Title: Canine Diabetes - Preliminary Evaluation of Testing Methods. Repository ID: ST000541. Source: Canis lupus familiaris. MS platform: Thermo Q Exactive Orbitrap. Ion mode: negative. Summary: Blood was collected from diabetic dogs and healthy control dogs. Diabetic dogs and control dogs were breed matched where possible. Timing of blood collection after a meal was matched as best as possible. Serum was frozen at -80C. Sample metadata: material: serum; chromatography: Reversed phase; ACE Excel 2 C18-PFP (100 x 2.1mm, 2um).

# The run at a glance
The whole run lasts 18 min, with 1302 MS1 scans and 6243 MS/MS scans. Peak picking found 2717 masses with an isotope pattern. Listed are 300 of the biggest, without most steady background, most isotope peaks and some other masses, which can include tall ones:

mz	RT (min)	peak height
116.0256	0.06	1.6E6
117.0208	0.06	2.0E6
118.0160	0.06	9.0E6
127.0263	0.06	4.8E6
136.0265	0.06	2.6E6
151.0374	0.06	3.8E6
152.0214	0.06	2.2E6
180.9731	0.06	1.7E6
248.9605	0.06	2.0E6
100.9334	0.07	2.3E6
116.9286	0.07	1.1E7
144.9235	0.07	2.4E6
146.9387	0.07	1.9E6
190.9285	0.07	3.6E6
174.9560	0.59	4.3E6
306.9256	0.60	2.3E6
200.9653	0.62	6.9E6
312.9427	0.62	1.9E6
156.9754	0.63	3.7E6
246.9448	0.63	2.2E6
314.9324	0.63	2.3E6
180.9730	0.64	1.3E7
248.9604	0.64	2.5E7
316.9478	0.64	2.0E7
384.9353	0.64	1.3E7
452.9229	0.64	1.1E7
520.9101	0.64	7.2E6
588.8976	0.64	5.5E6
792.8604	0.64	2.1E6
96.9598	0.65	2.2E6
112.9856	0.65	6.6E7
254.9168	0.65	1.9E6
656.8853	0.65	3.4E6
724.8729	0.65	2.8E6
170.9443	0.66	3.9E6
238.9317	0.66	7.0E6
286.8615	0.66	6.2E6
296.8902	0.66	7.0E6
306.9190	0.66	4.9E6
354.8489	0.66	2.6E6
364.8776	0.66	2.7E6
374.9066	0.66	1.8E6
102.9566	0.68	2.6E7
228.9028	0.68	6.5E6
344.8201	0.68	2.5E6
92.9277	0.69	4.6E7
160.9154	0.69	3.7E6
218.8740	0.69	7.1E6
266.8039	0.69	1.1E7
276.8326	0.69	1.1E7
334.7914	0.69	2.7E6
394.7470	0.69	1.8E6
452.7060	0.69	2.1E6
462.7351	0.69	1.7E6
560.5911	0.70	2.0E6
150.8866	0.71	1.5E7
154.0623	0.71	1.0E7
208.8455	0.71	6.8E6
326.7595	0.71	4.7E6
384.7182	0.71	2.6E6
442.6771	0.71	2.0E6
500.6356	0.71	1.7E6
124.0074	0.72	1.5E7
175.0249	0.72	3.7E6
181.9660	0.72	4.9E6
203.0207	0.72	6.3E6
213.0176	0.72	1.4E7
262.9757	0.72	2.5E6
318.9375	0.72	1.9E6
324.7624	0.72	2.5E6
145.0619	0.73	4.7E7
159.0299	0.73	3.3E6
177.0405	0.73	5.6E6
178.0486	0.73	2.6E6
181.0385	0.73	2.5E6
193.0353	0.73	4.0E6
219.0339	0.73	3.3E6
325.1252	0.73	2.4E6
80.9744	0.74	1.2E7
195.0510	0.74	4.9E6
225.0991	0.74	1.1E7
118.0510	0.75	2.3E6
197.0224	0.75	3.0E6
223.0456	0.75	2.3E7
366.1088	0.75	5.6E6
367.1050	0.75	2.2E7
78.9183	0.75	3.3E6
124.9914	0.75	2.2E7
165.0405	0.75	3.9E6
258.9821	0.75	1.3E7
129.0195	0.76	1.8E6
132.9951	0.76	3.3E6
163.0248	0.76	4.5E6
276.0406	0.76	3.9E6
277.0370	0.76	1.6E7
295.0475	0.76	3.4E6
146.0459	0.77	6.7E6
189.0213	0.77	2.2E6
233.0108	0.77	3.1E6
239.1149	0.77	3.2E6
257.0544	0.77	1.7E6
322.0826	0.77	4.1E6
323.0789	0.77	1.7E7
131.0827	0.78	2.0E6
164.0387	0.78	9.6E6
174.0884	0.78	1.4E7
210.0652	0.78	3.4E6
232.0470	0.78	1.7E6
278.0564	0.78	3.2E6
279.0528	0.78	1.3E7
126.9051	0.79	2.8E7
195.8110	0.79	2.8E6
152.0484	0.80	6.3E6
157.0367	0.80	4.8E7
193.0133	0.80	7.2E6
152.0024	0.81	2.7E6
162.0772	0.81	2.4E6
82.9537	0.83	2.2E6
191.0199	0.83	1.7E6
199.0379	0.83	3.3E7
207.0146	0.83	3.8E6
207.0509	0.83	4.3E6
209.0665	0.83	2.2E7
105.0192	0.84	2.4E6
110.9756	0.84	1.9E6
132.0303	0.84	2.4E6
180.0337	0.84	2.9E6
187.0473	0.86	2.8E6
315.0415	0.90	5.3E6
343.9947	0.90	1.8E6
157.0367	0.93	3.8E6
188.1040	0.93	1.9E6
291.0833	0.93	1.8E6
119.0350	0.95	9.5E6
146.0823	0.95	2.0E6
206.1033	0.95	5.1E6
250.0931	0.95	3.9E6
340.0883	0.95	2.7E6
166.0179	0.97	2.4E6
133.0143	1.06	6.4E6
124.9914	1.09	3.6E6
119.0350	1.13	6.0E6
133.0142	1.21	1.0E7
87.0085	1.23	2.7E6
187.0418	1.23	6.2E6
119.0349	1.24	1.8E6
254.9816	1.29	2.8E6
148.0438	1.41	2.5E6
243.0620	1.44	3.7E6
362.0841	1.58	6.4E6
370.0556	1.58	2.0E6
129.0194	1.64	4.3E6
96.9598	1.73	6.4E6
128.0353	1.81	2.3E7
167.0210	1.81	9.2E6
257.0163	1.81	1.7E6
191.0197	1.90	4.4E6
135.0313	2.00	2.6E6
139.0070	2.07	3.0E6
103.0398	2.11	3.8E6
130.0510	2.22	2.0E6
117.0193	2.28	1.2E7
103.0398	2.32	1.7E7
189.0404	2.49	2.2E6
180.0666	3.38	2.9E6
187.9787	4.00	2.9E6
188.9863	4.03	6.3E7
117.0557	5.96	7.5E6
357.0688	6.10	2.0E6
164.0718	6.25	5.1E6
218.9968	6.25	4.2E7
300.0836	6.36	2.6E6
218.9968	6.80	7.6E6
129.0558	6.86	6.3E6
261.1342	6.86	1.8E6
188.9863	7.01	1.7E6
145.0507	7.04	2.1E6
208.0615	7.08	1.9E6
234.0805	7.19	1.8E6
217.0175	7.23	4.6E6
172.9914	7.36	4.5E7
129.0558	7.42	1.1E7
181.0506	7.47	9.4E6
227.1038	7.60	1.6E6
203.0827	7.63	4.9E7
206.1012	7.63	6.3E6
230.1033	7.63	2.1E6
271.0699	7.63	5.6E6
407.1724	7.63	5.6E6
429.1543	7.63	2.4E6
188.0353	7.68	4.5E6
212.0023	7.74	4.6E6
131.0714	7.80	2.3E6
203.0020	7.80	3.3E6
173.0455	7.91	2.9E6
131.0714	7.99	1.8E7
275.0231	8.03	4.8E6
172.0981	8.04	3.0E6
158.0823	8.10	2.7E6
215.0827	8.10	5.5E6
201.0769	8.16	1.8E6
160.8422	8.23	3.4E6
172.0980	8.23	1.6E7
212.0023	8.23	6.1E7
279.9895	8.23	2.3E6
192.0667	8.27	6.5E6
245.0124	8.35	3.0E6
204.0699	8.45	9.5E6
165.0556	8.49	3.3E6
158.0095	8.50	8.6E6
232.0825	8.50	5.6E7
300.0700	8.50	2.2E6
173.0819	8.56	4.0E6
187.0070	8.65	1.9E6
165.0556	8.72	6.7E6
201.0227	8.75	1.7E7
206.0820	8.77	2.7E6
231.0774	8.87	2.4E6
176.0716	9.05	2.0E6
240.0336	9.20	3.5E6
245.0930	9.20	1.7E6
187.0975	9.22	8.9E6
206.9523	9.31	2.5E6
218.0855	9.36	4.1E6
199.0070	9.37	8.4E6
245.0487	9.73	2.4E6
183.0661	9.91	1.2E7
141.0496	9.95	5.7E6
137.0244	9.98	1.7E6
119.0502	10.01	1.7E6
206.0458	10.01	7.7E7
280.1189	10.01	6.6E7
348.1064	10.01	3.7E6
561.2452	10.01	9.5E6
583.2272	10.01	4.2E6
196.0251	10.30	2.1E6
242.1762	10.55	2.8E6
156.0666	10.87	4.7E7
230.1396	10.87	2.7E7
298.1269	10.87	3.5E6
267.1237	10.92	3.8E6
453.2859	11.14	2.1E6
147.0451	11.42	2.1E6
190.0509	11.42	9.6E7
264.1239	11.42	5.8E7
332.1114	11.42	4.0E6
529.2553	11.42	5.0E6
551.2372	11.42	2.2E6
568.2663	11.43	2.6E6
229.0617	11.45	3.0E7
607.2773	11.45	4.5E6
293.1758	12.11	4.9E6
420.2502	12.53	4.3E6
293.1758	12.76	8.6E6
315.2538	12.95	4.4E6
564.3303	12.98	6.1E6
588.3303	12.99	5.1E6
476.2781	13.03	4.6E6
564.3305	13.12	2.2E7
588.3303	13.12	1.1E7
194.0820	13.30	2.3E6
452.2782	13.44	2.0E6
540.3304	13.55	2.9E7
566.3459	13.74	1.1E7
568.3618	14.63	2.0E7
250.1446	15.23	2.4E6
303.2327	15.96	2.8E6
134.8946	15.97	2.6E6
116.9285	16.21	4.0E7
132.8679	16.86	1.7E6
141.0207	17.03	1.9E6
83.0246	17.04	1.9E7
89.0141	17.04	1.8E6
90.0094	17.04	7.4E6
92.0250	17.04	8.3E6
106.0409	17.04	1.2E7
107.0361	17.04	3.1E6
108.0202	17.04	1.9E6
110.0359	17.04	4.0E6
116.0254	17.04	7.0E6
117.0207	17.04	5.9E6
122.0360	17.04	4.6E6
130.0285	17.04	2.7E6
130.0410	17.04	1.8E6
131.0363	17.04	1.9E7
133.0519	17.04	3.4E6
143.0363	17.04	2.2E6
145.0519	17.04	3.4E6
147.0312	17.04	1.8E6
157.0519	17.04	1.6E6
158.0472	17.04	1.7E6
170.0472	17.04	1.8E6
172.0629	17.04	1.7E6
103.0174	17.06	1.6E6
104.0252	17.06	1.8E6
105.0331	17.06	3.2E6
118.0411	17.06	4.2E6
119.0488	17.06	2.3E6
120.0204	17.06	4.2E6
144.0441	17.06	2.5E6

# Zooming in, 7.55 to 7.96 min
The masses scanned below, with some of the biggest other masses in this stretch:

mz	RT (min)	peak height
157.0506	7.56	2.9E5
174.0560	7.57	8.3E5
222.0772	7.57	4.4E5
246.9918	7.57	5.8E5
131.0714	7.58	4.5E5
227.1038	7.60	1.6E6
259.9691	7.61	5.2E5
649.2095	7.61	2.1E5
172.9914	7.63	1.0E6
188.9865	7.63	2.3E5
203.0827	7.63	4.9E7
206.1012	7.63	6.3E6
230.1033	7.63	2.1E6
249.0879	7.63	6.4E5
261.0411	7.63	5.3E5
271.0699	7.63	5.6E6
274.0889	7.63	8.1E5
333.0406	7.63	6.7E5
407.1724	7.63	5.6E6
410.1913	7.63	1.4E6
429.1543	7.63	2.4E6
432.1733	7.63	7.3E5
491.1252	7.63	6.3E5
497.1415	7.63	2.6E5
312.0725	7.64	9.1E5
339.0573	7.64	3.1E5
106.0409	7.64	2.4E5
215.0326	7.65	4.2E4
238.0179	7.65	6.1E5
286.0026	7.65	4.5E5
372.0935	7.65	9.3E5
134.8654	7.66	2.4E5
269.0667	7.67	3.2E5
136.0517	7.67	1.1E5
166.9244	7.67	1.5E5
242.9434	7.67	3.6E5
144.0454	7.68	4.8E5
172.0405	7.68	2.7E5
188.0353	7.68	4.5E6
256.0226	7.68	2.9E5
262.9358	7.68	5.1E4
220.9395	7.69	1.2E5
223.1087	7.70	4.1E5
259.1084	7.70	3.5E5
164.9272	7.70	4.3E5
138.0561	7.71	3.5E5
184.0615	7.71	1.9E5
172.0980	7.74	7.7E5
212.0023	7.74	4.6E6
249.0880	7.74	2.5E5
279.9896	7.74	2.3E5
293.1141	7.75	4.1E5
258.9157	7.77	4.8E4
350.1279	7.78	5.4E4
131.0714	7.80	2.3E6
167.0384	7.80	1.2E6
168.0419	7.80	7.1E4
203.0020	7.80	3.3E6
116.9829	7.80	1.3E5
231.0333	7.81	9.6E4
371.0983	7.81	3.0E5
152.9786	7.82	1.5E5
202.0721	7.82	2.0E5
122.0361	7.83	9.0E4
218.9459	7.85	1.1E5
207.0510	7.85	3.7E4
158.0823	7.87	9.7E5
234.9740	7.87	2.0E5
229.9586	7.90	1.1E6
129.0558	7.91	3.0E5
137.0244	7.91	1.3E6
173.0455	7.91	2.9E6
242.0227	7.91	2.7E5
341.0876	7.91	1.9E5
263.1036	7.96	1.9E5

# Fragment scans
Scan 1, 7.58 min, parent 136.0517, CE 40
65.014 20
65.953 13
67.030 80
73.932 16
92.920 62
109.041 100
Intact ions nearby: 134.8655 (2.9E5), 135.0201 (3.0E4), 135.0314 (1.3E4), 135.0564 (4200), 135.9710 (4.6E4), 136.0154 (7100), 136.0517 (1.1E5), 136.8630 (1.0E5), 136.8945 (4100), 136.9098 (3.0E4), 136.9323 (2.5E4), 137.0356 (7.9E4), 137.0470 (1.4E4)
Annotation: The ion is C6H6N3O-. Confidence 0.96.
Peaks: m/z 65.014 C3HN2- (loss of C3H5NO); m/z 67.030 C3H3N2- (loss of C3H3NO); m/z 109.041 C5H5N2O- (loss of HCN)

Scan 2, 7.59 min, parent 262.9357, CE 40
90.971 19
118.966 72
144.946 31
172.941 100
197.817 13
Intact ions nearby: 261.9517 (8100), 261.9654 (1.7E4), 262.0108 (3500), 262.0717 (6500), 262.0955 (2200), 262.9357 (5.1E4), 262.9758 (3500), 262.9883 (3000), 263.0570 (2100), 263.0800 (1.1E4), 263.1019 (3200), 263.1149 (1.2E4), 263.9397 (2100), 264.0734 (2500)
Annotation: Likely inorganic or metal-containing ion. Confidence 0.80.

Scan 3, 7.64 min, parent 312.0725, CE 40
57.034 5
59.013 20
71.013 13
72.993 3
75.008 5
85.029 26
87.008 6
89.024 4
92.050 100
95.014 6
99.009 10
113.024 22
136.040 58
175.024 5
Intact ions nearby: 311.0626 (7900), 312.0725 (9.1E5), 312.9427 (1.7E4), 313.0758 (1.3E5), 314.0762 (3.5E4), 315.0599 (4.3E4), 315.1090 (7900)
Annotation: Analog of Acetaminophen glucuronide (CC(=O)Nc1ccc(OC2OC(C(=O)O)C(O)C(O)C2O)cc1); mass difference -14.0157, -CH2. So [M-H]- of C13H15NO8. The link is tentative.
Peaks: m/z 57.034 C3H5O-; m/z 59.013 C2H3O2-; m/z 71.013 C3H3O2-; m/z 72.993 C2HO3-; m/z 75.008 C2H3O3-; m/z 85.029 C4H5O2-; m/z 87.008 C3H3O3-; m/z 89.024 C3H5O3-; m/z 95.014 C5H3O2-; m/z 99.009 C4H3O3-; m/z 113.024 C5H5O3-; m/z 136.040 C7H6NO2-; m/z 175.024 C6H7O6-

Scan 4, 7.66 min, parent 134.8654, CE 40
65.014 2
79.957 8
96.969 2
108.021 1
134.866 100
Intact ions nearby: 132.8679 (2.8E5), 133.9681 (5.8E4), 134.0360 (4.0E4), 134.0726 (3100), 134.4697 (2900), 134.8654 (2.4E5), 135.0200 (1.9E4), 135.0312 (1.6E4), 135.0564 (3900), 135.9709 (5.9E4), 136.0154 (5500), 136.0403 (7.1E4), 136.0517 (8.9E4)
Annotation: Likely inorganic or metal-containing ion. Confidence 0.80.

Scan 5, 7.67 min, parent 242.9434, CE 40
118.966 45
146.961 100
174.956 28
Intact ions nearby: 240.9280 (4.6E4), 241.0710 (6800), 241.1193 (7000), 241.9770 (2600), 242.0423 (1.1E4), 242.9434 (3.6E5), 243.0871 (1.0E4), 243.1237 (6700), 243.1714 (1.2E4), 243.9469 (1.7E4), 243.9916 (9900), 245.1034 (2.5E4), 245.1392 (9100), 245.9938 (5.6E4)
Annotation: Likely inorganic or metal-containing ion. Confidence 0.80.

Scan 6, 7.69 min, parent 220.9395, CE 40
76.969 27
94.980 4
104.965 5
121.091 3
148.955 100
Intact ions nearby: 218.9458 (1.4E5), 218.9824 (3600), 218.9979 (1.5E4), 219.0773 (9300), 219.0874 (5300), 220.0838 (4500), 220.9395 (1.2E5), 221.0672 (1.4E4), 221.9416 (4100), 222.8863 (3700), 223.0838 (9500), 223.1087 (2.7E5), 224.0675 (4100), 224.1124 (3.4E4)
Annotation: Likely inorganic or metal-containing ion. Confidence 0.80.

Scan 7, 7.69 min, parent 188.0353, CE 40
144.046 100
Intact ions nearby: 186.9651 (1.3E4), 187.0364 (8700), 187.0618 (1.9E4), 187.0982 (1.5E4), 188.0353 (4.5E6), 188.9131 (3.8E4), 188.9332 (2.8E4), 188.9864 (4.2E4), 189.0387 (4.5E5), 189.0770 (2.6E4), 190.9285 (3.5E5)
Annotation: Likely formula C10H7NO3 ([M-H]-, ion C10H6NO3-). Confidence 0.99.
Candidates for C10H7NO3 [M-H]-, with the chance of each: 36% Kynurenic acid, O=C(O)c1cc(=O)c2ccccc2[nH]1; 4% 4-oxo-1H-quinoline-3-carboxylic acid, O=C(O)c1cnc2ccccc2c1O; 60% other
Peaks: m/z 144.046 C9H6NO- (loss of CO2)

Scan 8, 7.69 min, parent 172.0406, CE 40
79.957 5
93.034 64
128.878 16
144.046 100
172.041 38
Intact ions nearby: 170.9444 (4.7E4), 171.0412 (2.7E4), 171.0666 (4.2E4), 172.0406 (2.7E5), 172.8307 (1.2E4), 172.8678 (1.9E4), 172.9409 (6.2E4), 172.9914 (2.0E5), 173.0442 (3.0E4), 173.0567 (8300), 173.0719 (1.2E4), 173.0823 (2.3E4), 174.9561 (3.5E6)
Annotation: Likely formula C10H7NO2 ([M-H]-, ion C10H6NO2-). Confidence 0.90.
Peaks: m/z 144.046 C9H6NO- (loss of CO); m/z 172.041 precursor

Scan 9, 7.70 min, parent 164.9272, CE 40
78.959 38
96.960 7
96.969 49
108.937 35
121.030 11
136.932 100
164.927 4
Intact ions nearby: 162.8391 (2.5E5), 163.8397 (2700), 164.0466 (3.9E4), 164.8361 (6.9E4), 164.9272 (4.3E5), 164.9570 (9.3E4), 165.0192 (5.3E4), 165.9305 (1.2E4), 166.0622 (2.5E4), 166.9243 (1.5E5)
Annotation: Likely inorganic or metal-containing ion. Confidence 0.80.

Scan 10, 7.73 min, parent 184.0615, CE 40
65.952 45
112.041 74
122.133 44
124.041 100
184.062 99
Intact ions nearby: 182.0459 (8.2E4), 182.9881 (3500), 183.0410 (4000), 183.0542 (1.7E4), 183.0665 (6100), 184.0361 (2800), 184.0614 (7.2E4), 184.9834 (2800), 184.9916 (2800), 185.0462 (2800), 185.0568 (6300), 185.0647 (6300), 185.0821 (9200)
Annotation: The ion is C8H10NO4-. Confidence 0.98.
Peaks: m/z 112.041 C5H6NO2- (loss of C3H4O2); m/z 124.041 C6H6NO2- (loss of C2H4O2); m/z 184.062 precursor

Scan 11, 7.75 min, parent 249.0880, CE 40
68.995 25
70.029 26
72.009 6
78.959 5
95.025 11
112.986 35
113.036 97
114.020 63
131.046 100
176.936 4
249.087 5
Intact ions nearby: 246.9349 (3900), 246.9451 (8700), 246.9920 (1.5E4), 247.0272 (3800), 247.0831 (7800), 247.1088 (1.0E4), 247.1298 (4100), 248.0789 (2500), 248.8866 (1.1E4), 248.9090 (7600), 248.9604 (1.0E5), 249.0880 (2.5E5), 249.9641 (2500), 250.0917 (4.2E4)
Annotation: The ion is C12H13N2O4-. Confidence 1.00. Class: Carboxylic acids and derivatives.
Peaks: m/z 70.029 C3H4NO-; m/z 72.009 C2H2NO2-; m/z 95.025 C4H3N2O-; m/z 113.036 C4H5N2O2-; m/z 114.020 C4H4NO3-; m/z 131.046 C4H7N2O3-; m/z 249.087 precursor

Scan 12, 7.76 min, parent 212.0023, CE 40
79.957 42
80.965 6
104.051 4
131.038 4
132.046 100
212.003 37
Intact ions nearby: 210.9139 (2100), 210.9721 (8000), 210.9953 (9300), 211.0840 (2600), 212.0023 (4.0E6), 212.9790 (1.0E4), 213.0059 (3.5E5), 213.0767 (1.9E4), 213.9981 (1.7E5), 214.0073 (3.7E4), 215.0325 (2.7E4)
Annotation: Likely formula C8H7NO4S ([M-H]-, ion C8H6NO4S-). Confidence 0.90.
Candidates for C8H7NO4S [M-H]-, with the chance of each: 14% Indoxyl sulfate, O=S(=O)(O)Oc1c[nH]c2ccccc12; 86% other
Peaks: m/z 80.965 HO3S-; m/z 104.051 C7H6N-; m/z 132.046 C8H6NO- (loss of SO3); m/z 212.003 precursor

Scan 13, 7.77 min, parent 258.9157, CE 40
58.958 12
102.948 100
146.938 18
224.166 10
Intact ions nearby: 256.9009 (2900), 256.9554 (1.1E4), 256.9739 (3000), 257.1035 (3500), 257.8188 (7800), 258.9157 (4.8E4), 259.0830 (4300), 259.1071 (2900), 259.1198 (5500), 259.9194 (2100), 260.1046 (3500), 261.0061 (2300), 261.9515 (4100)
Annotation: Likely inorganic or metal-containing ion. Confidence 0.80.

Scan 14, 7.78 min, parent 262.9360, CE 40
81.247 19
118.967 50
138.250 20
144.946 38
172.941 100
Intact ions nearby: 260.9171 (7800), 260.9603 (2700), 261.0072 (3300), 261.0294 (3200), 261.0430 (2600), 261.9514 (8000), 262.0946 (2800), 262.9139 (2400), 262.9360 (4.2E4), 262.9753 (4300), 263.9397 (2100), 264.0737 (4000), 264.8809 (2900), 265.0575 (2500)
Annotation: Likely inorganic or metal-containing ion. Confidence 0.80.

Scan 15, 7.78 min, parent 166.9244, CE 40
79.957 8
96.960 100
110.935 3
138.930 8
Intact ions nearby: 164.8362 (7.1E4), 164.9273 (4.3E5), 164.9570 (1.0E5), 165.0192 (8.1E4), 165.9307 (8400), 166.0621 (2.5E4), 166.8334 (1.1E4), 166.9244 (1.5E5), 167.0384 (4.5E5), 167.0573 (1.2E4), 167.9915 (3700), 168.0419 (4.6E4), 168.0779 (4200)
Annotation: Likely inorganic or metal-containing ion. Confidence 0.80. The spectrum may be mixed.

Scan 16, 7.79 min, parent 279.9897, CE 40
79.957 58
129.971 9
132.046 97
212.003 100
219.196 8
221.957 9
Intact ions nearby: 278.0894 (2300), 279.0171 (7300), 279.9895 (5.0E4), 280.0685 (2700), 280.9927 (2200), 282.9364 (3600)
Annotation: Elutes with scan 12, and the two masses fit one molecule, C8H7NO4S, as [M-H]- there and [M-H+HCOONa]- here. [M-H+HCOONa]- of C8H7NO4S; a weak lead is Indoxyl sulfate, O=S(=O)(O)Oc1c[nH]c2ccccc12 or something close to it. Confidence 0.56. Class: Organic sulfuric acids and derivatives. Another ion of the same compound would help confirm this.
Peaks: m/z 132.046 C8H6NO-; m/z 212.003 C8H6NO4S- (loss of CHNaO2)

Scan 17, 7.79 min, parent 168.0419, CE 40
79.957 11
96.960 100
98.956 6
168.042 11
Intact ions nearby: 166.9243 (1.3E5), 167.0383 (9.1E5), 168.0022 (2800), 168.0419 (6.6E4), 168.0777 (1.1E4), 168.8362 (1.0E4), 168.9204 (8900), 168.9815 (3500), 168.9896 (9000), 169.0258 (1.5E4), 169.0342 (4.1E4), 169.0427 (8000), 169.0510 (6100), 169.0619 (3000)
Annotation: Tentative composition C5H11O4S-. The selected precursor is its M+1 isotope peak. Confidence 0.61.

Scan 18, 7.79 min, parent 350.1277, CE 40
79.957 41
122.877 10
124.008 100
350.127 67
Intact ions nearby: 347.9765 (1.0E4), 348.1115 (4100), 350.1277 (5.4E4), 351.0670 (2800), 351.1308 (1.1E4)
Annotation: Tentative composition C14H22NO9-. The selected precursor is its M+2 isotope peak.

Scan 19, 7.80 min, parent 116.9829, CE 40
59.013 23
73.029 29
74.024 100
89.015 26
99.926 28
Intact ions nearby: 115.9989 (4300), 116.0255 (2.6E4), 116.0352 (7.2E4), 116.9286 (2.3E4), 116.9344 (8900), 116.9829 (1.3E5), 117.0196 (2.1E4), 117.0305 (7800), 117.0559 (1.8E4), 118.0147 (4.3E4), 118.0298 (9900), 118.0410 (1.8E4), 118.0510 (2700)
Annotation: Likely formula C3H2O5 ([M-H]-, ion C3HO5-). Much of the strong signal is not assigned to this ion.

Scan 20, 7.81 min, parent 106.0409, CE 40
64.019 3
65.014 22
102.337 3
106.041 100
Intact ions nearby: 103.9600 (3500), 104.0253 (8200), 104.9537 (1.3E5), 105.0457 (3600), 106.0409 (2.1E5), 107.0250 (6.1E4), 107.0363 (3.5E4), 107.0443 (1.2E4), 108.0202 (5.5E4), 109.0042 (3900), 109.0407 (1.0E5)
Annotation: Likely formula C5H5N3 ([M-H]-, ion C5H4N3-). Confidence 0.96.
Peaks: m/z 64.019 C4H2N- (loss of CH2N2); m/z 65.014 C3HN2- (loss of C2H3N); m/z 106.041 precursor

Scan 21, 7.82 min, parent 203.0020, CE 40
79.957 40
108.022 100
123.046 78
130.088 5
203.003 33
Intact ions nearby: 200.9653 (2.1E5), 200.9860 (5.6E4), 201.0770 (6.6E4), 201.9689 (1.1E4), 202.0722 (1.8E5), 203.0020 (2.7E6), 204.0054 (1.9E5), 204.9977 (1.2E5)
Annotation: Likely formula C7H8O5S ([M-H]-, ion C7H7O5S-). Confidence 0.93. Class: Organic sulfuric acids and derivatives.
Candidates for C7H8O5S [M-H]-, with the chance of each: 26% 2-Methoxyphenol sulfate, COc1ccccc1OS(=O)(=O)O; 7% 3-Methoxyphenol sulfate, COc1cccc(OS(=O)(=O)O)c1; 67% other
Peaks: m/z 108.022 C6H4O2-•; m/z 123.046 C7H7O2- (loss of SO3); m/z 203.003 precursor

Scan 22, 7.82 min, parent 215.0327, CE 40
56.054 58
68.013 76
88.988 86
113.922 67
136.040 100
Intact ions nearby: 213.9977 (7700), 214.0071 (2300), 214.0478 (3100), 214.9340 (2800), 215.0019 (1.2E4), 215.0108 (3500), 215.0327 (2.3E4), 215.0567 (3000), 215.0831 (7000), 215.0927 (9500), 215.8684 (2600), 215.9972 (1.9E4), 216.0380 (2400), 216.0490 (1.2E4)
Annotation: Tentative composition C5H12O7P-. Much of the strong signal is not assigned to this ion. The spectrum may be mixed.

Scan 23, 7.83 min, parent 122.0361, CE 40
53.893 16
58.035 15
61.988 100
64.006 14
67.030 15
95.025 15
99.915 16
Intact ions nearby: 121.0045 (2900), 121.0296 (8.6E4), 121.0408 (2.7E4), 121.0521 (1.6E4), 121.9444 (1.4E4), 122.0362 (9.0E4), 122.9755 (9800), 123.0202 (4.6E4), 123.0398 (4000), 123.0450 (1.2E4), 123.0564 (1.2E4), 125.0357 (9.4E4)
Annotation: Losses from the precursor: HCN to 95.025.

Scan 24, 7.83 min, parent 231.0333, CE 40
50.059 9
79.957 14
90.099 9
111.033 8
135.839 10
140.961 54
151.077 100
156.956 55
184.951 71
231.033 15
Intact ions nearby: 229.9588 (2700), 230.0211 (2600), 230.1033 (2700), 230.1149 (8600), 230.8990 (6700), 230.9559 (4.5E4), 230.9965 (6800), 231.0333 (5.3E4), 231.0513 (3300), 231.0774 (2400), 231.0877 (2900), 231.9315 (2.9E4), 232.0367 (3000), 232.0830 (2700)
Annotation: Likely formula C9H12O5S ([M-H]-, ion C9H11O5S-). Much of the strong signal is not assigned to this ion. The spectrum may be mixed.

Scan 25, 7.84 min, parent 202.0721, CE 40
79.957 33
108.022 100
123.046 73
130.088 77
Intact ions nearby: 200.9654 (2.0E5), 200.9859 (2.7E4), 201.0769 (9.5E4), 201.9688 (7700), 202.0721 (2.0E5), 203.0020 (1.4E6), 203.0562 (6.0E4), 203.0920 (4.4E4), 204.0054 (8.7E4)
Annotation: Likely formula C8H13NO5 ([M-H]-, ion C8H12NO5-). Confidence 0.79. Class: Carboxylic acids and derivatives.
Peaks: m/z 108.022 C6H4O2-•; m/z 123.046 C7H7O2- (loss of CH5NO3); m/z 130.088 C6H12NO2- (loss of C2O3)

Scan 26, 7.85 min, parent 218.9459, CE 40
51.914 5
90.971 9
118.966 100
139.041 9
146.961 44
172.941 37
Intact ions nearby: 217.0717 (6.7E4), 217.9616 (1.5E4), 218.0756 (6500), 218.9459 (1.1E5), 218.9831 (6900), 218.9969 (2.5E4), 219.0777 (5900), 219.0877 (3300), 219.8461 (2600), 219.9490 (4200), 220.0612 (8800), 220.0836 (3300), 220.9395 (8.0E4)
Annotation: Likely inorganic or metal-containing ion. Confidence 0.80.

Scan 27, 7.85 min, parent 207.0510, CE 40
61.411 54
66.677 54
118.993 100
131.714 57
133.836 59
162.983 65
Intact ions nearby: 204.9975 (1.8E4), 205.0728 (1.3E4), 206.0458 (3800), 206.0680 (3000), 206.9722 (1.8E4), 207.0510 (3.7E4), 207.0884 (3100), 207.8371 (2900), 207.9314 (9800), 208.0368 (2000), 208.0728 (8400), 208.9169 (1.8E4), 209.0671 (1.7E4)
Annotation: Tentative composition C7H11O7-. Much of the strong signal is not assigned to this ion.

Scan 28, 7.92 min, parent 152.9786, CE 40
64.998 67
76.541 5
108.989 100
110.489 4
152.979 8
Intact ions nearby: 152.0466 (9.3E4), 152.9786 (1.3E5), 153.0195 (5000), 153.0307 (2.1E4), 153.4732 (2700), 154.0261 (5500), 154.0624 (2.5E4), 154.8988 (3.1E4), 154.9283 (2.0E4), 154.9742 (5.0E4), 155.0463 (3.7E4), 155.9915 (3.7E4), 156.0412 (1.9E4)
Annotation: Likely inorganic or metal-containing ion. A better scan would help confirm this. Confidence 0.66.

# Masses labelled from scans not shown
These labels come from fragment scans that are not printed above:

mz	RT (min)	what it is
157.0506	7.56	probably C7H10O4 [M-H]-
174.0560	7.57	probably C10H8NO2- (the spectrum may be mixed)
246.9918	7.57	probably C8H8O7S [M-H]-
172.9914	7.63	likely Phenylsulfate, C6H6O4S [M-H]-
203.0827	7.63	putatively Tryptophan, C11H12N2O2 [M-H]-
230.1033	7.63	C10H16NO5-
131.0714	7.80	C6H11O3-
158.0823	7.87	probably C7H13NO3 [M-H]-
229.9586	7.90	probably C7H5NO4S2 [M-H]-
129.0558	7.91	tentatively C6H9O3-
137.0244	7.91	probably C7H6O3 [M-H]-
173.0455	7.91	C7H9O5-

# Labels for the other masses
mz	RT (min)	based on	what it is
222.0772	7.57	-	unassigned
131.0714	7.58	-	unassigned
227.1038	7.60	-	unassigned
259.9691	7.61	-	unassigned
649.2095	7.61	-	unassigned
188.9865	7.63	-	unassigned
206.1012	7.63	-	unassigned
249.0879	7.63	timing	probably [M+HCOO]- of the molecule that gives 203.0827 (putatively Tryptophan)
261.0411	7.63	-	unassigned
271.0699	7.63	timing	probably [M-H+HCOONa]- of the molecule that gives 203.0827 (putatively Tryptophan)
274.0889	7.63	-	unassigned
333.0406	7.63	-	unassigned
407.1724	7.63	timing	probably [2M-H]- of the molecule that gives 203.0827 (putatively Tryptophan)
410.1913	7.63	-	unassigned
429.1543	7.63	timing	probably [2M+Na-2H]- of the molecule that gives 203.0827 (putatively Tryptophan)
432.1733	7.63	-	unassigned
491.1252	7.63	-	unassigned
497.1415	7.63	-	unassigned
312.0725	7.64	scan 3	probably C13H15NO8 [M-H]-
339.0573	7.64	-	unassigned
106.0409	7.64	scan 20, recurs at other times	probably C5H5N3 [M-H]- (perhaps background, or a peak's tail)
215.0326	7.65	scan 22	tentatively C5H12O7P- (the spectrum may be mixed)
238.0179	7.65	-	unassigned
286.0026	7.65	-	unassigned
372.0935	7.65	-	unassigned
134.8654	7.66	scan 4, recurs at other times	probably an inorganic or metal-containing ion (perhaps background, or a peak's tail)
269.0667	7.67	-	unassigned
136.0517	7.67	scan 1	C6H6N3O-
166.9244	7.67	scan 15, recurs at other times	probably an inorganic or metal-containing ion (perhaps background, or a peak's tail)
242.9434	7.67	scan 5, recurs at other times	probably an inorganic or metal-containing ion (perhaps background, or a peak's tail)
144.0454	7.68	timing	probably an in-source fragment of the molecule that gives 188.0353 (C10H7NO3)
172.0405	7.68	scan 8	probably C10H7NO2 [M-H]-
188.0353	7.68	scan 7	probably C10H7NO3 [M-H]-
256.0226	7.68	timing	probably [M-H+HCOONa]- of the molecule that gives 188.0353 (C10H7NO3)
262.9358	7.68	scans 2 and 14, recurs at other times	probably an inorganic or metal-containing ion (perhaps background, or a peak's tail)
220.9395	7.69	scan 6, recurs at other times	probably an inorganic or metal-containing ion (perhaps background, or a peak's tail)
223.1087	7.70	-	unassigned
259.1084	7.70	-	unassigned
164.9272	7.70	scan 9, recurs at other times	probably an inorganic or metal-containing ion (perhaps background, or a peak's tail)
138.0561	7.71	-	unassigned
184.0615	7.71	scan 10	C8H10NO4-
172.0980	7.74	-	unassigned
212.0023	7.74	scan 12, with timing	probably [M-H]- of the molecule that gives 279.9896 (tentatively Indoxyl sulfate or an isomer)
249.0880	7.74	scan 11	C12H13N2O4-
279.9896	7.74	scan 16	tentatively Indoxyl sulfate or an isomer, C8H7NO4S [M-H+HCOONa]-
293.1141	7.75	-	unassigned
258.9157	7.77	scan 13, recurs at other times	probably an inorganic or metal-containing ion (perhaps background, or a peak's tail)
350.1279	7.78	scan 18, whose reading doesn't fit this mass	unassigned
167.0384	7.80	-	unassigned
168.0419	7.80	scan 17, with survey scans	probably an isotope peak of 167.0384
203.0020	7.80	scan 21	probably C7H8O5S [M-H]-
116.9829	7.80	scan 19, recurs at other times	probably C3H2O5 [M-H]- (the spectrum may be mixed) (perhaps background, or a peak's tail)
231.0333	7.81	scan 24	probably C9H12O5S [M-H]- (the spectrum may be mixed)
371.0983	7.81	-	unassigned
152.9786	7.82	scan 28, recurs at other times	probably an inorganic or metal-containing ion (perhaps background, or a peak's tail)
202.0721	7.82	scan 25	probably C8H13NO5 [M-H]-
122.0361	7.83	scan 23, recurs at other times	unassigned (perhaps background, or a peak's tail)
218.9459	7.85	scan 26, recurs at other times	probably an inorganic or metal-containing ion (perhaps background, or a peak's tail)
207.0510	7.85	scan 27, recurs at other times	tentatively C7H11O7- (the spectrum may be mixed) (perhaps background, or a peak's tail)
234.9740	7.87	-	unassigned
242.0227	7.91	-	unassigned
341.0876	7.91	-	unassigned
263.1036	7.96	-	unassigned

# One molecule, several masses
- At 7.63 min, 5 masses probably come from one molecule, putatively Tryptophan (C11H12N2O2): 203.0827 [M-H]-, 249.0879 [M+HCOO]-, 271.0699 [M-H+HCOONa]-, 407.1724 [2M-H]- and 429.1543 [2M+Na-2H]-.
- At 7.68 min, 3 masses probably come from one molecule, C10H7NO3: 188.0353 [M-H]-, 256.0226 [M-H+HCOONa]- and 144.0454 fragment.
- At 7.74 min, 2 masses probably come from one molecule, tentatively Indoxyl sulfate or an isomer (C8H7NO4S): 279.9896 [M-H+HCOONa]- and 212.0023 [M-H]-.